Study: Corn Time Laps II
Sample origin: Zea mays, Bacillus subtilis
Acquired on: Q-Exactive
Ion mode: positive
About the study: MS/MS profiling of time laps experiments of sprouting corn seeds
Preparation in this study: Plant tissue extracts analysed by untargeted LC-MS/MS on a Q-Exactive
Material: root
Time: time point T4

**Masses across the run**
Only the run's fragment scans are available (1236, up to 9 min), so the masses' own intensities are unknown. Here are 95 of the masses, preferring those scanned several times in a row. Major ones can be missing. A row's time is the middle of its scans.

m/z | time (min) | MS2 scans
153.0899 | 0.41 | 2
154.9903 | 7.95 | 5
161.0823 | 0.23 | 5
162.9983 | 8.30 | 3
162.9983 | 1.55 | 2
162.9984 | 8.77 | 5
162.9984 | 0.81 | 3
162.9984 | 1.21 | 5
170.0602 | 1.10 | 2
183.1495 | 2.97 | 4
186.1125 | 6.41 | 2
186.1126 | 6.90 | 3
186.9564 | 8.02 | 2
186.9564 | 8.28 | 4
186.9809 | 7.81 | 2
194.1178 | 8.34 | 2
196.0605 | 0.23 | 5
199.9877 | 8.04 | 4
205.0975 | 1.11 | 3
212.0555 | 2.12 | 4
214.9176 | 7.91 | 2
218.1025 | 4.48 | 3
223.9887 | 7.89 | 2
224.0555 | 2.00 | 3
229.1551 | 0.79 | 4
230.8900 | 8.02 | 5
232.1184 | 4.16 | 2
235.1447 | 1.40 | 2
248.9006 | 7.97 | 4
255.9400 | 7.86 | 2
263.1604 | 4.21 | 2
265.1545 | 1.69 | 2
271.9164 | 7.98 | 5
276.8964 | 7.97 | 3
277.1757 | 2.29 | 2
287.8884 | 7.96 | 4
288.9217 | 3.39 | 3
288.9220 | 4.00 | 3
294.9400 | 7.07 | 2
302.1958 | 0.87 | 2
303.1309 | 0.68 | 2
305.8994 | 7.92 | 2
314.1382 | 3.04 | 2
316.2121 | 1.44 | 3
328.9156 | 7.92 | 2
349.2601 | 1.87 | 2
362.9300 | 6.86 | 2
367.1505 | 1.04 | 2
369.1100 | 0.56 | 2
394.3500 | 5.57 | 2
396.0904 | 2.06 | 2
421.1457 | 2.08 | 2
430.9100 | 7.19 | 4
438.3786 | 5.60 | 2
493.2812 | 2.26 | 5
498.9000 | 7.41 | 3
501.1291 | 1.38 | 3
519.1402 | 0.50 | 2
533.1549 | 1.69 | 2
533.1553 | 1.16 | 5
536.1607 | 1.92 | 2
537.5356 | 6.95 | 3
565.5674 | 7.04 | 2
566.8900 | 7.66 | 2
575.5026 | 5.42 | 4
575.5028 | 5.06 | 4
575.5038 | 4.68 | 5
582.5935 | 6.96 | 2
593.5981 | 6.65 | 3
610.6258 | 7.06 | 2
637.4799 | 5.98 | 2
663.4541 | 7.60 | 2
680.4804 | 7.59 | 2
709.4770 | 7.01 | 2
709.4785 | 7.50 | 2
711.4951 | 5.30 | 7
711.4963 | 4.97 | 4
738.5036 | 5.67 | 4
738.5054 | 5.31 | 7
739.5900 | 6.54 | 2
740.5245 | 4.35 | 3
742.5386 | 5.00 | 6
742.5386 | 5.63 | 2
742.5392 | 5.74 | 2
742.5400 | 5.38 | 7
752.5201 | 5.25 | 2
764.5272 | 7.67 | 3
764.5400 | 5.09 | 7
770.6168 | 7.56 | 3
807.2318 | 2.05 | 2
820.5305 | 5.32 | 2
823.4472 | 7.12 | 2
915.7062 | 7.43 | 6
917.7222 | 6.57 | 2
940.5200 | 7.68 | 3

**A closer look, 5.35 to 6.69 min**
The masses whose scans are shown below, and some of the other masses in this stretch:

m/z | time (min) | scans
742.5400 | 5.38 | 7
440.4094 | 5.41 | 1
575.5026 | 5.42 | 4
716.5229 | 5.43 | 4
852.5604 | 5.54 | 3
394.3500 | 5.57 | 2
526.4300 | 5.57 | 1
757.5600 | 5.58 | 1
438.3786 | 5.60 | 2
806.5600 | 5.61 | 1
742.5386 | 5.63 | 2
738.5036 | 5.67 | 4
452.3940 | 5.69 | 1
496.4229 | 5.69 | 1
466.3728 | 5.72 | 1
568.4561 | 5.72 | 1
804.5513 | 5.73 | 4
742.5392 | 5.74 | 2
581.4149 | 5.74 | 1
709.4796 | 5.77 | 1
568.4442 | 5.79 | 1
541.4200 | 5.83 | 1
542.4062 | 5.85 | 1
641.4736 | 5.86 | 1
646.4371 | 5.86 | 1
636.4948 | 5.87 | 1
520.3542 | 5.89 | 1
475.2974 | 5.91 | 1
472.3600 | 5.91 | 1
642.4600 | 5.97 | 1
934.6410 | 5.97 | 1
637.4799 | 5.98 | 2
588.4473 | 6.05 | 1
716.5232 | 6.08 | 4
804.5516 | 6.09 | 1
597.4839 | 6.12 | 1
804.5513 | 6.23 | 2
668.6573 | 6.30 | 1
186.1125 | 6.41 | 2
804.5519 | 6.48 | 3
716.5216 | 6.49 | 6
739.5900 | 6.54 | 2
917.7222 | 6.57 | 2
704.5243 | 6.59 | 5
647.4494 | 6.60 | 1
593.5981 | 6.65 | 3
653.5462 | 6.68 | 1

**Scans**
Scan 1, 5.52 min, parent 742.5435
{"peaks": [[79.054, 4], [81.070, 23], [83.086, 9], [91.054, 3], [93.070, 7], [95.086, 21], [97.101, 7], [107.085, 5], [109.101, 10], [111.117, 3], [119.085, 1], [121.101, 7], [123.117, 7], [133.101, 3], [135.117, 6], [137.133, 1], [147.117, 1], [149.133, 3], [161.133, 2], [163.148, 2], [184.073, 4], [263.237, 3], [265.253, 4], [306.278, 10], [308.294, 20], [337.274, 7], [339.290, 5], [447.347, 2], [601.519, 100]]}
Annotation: Lipid PE 36:3 (C41H76NO8P, [M+H]+); chains and positions are not fixed.
Peaks:
  79.054: C6H7+
  81.070: C6H9+
  83.086: C6H11+
  93.070: C7H9+
  95.086: C7H11+
  97.101: C7H13+
  107.085: C8H11+
  109.101: C8H13+
  121.101: C9H13+
  123.117: C9H15+
  135.117: C10H15+
  184.073: C5H15NO4P+
  265.253: C18H33O+
  306.278: C20H36NO+
  308.294: C20H38NO+
  337.274: C21H37O3+
  339.290: C21H39O3+
  601.519: C39H69O4+ loss of C2H8NO4P

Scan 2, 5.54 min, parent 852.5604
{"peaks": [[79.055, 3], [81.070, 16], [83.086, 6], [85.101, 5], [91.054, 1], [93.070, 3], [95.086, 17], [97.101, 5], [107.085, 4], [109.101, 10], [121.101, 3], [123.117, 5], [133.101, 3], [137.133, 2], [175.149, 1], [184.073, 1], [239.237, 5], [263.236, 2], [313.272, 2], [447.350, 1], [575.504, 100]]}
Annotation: Lipid: PI 34:2 (C43H79O13P, [M+NH4]+).
Peaks:
  81.070: C6H9+
  83.086: C6H11+
  85.101: C6H13+
  95.086: C7H11+
  97.101: C7H13+
  109.101: C8H13+
  123.117: C9H15+
  239.237: C16H31O+
  575.504: C37H67O4+

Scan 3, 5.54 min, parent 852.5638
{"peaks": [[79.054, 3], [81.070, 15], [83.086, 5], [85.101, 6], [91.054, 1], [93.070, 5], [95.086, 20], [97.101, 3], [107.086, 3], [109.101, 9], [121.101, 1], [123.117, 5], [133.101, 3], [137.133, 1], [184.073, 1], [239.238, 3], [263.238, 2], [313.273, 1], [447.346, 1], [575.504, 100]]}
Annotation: phosphatidylinositol; PI 34:2; C43H79O13P; [M+NH4]+. Sum composition; the individual chains are not resolved.
Peaks:
  81.070: C6H9+
  83.086: C6H11+
  85.101: C6H13+
  93.070: C7H9+
  95.086: C7H11+
  109.101: C8H13+
  123.117: C9H15+
  575.504: C37H67O4+

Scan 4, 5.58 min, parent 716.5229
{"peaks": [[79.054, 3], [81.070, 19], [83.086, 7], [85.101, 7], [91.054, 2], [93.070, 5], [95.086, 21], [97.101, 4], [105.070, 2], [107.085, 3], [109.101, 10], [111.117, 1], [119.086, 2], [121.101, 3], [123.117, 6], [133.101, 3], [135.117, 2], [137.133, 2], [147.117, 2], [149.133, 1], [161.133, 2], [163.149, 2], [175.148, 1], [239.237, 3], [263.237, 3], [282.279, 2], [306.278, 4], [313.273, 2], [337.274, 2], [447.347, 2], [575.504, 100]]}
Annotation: PE 34:2, C39H74NO8P, [M+H]+; phosphatidylethanolamine by its class-specific fragments.
Peaks:
  81.070: C6H9+
  83.086: C6H11+
  85.101: C6H13+
  93.070: C7H9+
  95.086: C7H11+
  97.101: C7H13+
  109.101: C8H13+
  123.117: C9H15+
  306.278: C20H36NO+
  575.504: C37H67O4+ loss of C2H8NO4P

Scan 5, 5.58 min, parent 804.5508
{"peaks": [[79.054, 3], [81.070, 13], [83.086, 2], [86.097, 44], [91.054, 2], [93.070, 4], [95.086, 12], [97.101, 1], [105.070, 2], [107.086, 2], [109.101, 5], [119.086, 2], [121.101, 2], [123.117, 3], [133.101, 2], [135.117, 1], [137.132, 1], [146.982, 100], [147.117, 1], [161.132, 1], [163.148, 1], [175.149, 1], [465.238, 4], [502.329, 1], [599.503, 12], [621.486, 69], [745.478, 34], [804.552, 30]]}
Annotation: The ion is C44H80NNaO8P+.
Peaks:
  81.070: C6H9+
  86.097: C5H12N+
  93.070: C7H9+
  95.086: C7H11+
  109.101: C8H13+
  146.982: C2H5NaO4P+
  745.478: C41H71NaO8P+ loss of C3H9N
  804.552: precursor

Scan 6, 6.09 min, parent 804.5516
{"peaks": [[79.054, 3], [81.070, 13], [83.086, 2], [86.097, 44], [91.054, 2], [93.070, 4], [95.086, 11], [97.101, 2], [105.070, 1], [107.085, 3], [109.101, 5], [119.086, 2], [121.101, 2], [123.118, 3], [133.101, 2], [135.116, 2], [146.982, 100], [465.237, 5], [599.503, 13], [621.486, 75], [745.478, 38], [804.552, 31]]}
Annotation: The ion is C44H80NNaO8P+.
Peaks:
  81.070: C6H9+
  86.097: C5H12N+
  93.070: C7H9+
  95.086: C7H11+
  109.101: C8H13+
  146.982: C2H5NaO4P+
  465.237: C23H39NaO6P+
  745.478: C41H71NaO8P+ loss of C3H9N
  804.552: precursor

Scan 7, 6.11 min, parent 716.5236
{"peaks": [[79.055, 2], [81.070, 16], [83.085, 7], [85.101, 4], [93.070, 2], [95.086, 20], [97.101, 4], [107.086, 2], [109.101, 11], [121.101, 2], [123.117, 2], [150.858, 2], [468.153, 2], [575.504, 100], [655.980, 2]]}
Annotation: [M+H]+ of PE 34:2, C39H74NO8P (rule-based lipid annotation).
Peaks:
  81.070: C6H9+
  83.085: C6H11+
  95.086: C7H11+
  109.101: C8H13+
  575.504: C37H67O4+ loss of C2H8NO4P

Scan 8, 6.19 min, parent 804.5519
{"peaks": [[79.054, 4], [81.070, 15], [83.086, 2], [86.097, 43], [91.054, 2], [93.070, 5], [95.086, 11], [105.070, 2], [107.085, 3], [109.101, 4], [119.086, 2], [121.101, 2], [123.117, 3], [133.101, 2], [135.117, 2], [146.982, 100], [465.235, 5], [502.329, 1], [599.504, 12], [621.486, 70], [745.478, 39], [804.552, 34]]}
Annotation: The ion is C44H80NNaO8P+.
Peaks:
  81.070: C6H9+
  86.097: C5H12N+
  93.070: C7H9+
  95.086: C7H11+
  109.101: C8H13+
  146.982: C2H5NaO4P+
  745.478: C41H71NaO8P+ loss of C3H9N
  804.552: precursor

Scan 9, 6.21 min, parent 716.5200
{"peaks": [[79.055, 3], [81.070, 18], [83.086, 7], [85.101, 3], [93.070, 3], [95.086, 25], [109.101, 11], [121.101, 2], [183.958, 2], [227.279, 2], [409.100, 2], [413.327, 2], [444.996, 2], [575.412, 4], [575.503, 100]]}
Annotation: Level 3: PE 34:2 | C39H74NO8P | [M+H]+.
Peaks:
  81.070: C6H9+
  83.086: C6H11+
  95.086: C7H11+
  109.101: C8H13+
  575.503: C37H67O4+ loss of C2H8NO4P

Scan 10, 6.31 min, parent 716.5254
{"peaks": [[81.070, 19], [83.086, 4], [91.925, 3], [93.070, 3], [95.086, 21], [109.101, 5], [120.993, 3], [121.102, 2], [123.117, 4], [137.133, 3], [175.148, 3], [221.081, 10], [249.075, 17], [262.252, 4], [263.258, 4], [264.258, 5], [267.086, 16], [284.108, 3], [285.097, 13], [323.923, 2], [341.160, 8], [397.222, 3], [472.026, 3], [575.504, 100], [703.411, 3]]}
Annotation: phosphatidylethanolamine; PE 34:2; C39H74NO8P; [M+H]+.
Peaks:
  81.070: C6H9+
  83.086: C6H11+
  95.086: C7H11+
  109.101: C8H13+
  123.117: C9H15+
  221.081: C12H13O4+
  249.075: C13H13O5+
  575.504: C37H67O4+ loss of C2H8NO4P

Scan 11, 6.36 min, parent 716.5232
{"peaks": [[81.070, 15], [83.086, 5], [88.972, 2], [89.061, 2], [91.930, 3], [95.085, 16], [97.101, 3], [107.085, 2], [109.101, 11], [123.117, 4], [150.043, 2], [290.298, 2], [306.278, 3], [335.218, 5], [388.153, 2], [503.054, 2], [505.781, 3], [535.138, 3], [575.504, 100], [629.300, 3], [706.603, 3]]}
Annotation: Fragments are those of a phosphatidylethanolamine. Mass fits PE 34:2, C39H74NO8P, as [M+H]+.
Peaks:
  81.070: C6H9+
  83.086: C6H11+
  95.085: C7H11+
  109.101: C8H13+
  123.117: C9H15+
  575.504: C37H67O4+ loss of C2H8NO4P

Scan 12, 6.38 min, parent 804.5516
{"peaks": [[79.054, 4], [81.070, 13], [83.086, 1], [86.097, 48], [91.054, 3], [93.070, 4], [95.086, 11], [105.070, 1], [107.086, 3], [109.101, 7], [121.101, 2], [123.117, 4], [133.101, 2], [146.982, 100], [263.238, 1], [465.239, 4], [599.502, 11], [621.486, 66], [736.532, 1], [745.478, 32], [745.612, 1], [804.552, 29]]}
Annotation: The ion is C44H80NNaO8P+.
Peaks:
  79.054: C6H7+
  81.070: C6H9+
  86.097: C5H12N+
  93.070: C7H9+
  95.086: C7H11+
  109.101: C8H13+
  146.982: C2H5NaO4P+
  745.478: C41H71NaO8P+ loss of C3H9N
  804.552: precursor

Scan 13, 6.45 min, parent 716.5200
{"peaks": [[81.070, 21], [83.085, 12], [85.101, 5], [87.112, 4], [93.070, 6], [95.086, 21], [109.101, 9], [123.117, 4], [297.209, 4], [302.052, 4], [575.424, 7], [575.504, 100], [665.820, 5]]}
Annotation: [M+H]+ of PE 34:2, C39H74NO8P (rule-based lipid annotation).
Peaks:
  81.070: C6H9+
  83.085: C6H11+
  85.101: C6H13+
  93.070: C7H9+
  95.086: C7H11+
  109.101: C8H13+
  123.117: C9H15+
  575.504: C37H67O4+ loss of C2H8NO4P

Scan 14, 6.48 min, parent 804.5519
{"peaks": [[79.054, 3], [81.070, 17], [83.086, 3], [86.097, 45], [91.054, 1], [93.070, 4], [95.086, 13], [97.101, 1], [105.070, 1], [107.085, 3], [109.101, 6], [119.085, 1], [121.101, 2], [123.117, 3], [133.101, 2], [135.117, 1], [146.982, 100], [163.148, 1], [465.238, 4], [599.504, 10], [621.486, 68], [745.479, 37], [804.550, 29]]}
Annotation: The ion is C44H80NNaO8P+.
Peaks:
  81.070: C6H9+
  86.097: C5H12N+
  95.086: C7H11+
  109.101: C8H13+
  146.982: C2H5NaO4P+
  745.479: C41H71NaO8P+ loss of C3H9N
  804.550: precursor

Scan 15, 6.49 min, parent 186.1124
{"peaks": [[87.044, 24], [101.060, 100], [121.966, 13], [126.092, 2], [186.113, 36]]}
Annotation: The ion is C9H16NO3+.
Peaks:
  87.044: C4H7O2+ loss of C5H9NO
  101.060: C5H9O2+ loss of C4H7NO
  186.113: precursor

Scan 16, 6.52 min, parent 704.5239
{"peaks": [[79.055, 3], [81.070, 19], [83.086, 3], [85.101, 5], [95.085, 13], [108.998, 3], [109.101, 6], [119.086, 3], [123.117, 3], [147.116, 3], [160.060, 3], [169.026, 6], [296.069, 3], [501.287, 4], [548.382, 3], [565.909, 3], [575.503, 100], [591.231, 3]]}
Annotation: The ion is C38H75NO8P+.
Peaks:
  81.070: C6H9+
  85.101: C6H13+
  95.085: C7H11+
  109.101: C8H13+
  169.026: C4H10O5P+
  575.503: C37H67O4+

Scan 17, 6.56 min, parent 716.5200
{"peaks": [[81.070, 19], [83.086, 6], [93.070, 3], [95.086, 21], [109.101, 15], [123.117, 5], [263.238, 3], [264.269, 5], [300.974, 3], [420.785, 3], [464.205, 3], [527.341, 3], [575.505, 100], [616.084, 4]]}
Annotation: Level 3: PE 34:2 | C39H74NO8P | [M+H]+.
Peaks:
  81.070: C6H9+
  83.086: C6H11+
  95.086: C7H11+
  109.101: C8H13+
  123.117: C9H15+
  264.269: C18H34N+
  575.505: C37H67O4+ loss of C2H8NO4P

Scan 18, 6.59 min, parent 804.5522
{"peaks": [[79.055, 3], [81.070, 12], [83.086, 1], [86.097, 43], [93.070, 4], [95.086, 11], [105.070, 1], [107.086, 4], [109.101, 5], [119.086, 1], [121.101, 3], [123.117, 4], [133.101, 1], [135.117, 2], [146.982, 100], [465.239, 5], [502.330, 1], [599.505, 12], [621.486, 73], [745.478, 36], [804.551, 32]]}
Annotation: The ion is C44H80NNaO8P+.
Peaks:
  81.070: C6H9+
  86.097: C5H12N+
  93.070: C7H9+
  95.086: C7H11+
  109.101: C8H13+
  123.117: C9H15+
  146.982: C2H5NaO4P+
  599.505: C39H67O4+
  745.478: C41H71NaO8P+ loss of C3H9N
  804.551: precursor

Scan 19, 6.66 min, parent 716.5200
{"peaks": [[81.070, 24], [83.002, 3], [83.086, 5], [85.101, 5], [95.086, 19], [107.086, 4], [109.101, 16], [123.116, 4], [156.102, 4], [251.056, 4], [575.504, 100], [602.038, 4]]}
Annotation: phosphatidylethanolamine; PE 34:2; C39H74NO8P; [M+H]+.
Peaks:
  81.070: C6H9+
  83.086: C6H11+
  85.101: C6H13+
  95.086: C7H11+
  107.086: C8H11+
  109.101: C8H13+
  123.116: C9H15+
  575.504: C37H67O4+ loss of C2H8NO4P

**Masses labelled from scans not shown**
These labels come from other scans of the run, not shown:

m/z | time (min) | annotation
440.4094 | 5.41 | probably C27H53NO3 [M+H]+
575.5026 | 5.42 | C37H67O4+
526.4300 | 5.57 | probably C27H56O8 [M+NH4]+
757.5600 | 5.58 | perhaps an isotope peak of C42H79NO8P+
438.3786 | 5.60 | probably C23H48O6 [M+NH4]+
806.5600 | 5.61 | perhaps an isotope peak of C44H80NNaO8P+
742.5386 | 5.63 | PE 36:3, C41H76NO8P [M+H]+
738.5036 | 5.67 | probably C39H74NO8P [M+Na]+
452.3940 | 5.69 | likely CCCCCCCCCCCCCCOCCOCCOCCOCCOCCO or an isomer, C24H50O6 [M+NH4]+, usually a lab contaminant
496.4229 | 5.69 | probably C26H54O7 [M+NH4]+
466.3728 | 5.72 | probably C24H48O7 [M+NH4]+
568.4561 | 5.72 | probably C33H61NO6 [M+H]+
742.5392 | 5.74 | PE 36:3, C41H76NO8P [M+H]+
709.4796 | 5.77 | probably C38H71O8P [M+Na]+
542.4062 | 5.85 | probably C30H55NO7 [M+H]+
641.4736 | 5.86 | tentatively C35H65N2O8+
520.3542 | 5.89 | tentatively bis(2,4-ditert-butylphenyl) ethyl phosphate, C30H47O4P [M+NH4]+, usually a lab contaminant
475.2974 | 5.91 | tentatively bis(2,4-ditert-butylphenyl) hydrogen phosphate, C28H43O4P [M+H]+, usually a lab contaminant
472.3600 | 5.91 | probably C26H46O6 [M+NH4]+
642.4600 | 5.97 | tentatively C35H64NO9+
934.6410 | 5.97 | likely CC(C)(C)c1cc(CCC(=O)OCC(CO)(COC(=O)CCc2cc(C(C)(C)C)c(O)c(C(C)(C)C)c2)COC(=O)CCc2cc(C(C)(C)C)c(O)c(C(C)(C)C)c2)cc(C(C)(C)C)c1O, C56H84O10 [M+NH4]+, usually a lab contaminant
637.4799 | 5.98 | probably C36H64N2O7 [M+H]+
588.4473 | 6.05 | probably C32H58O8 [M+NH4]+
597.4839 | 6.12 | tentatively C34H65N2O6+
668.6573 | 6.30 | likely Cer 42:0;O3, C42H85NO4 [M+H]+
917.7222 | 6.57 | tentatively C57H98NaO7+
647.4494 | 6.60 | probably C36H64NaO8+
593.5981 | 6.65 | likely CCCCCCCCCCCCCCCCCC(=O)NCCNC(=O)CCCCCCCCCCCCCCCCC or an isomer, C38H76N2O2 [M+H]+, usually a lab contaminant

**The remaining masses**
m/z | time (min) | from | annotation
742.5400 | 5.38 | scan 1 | PE 36:3, C41H76NO8P [M+H]+
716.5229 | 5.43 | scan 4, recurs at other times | PE 34:2, C39H74NO8P [M+H]+ (perhaps background, or a peak's tail)
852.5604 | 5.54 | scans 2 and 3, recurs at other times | PI 34:2, C43H79O13P [M+NH4]+ (perhaps background, or a peak's tail)
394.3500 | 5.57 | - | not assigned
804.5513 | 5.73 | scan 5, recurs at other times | C44H80NNaO8P+ (perhaps background, or a peak's tail)
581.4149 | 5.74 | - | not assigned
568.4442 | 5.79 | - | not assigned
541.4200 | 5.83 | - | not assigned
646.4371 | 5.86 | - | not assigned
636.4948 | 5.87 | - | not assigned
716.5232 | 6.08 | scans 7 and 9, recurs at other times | PE 34:2, C39H74NO8P [M+H]+ (perhaps background, or a peak's tail)
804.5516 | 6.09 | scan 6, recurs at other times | C44H80NNaO8P+ (perhaps background, or a peak's tail)
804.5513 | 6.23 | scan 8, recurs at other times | C44H80NNaO8P+ (perhaps background, or a peak's tail)
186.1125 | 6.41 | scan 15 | C9H16NO3+
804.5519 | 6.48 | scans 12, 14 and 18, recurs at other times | C44H80NNaO8P+ (perhaps background, or a peak's tail)
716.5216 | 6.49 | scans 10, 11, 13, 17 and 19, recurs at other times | PE 34:2, C39H74NO8P [M+H]+ (perhaps background, or a peak's tail)
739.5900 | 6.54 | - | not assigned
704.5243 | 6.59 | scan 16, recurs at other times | C38H75NO8P+ (perhaps background, or a peak's tail)
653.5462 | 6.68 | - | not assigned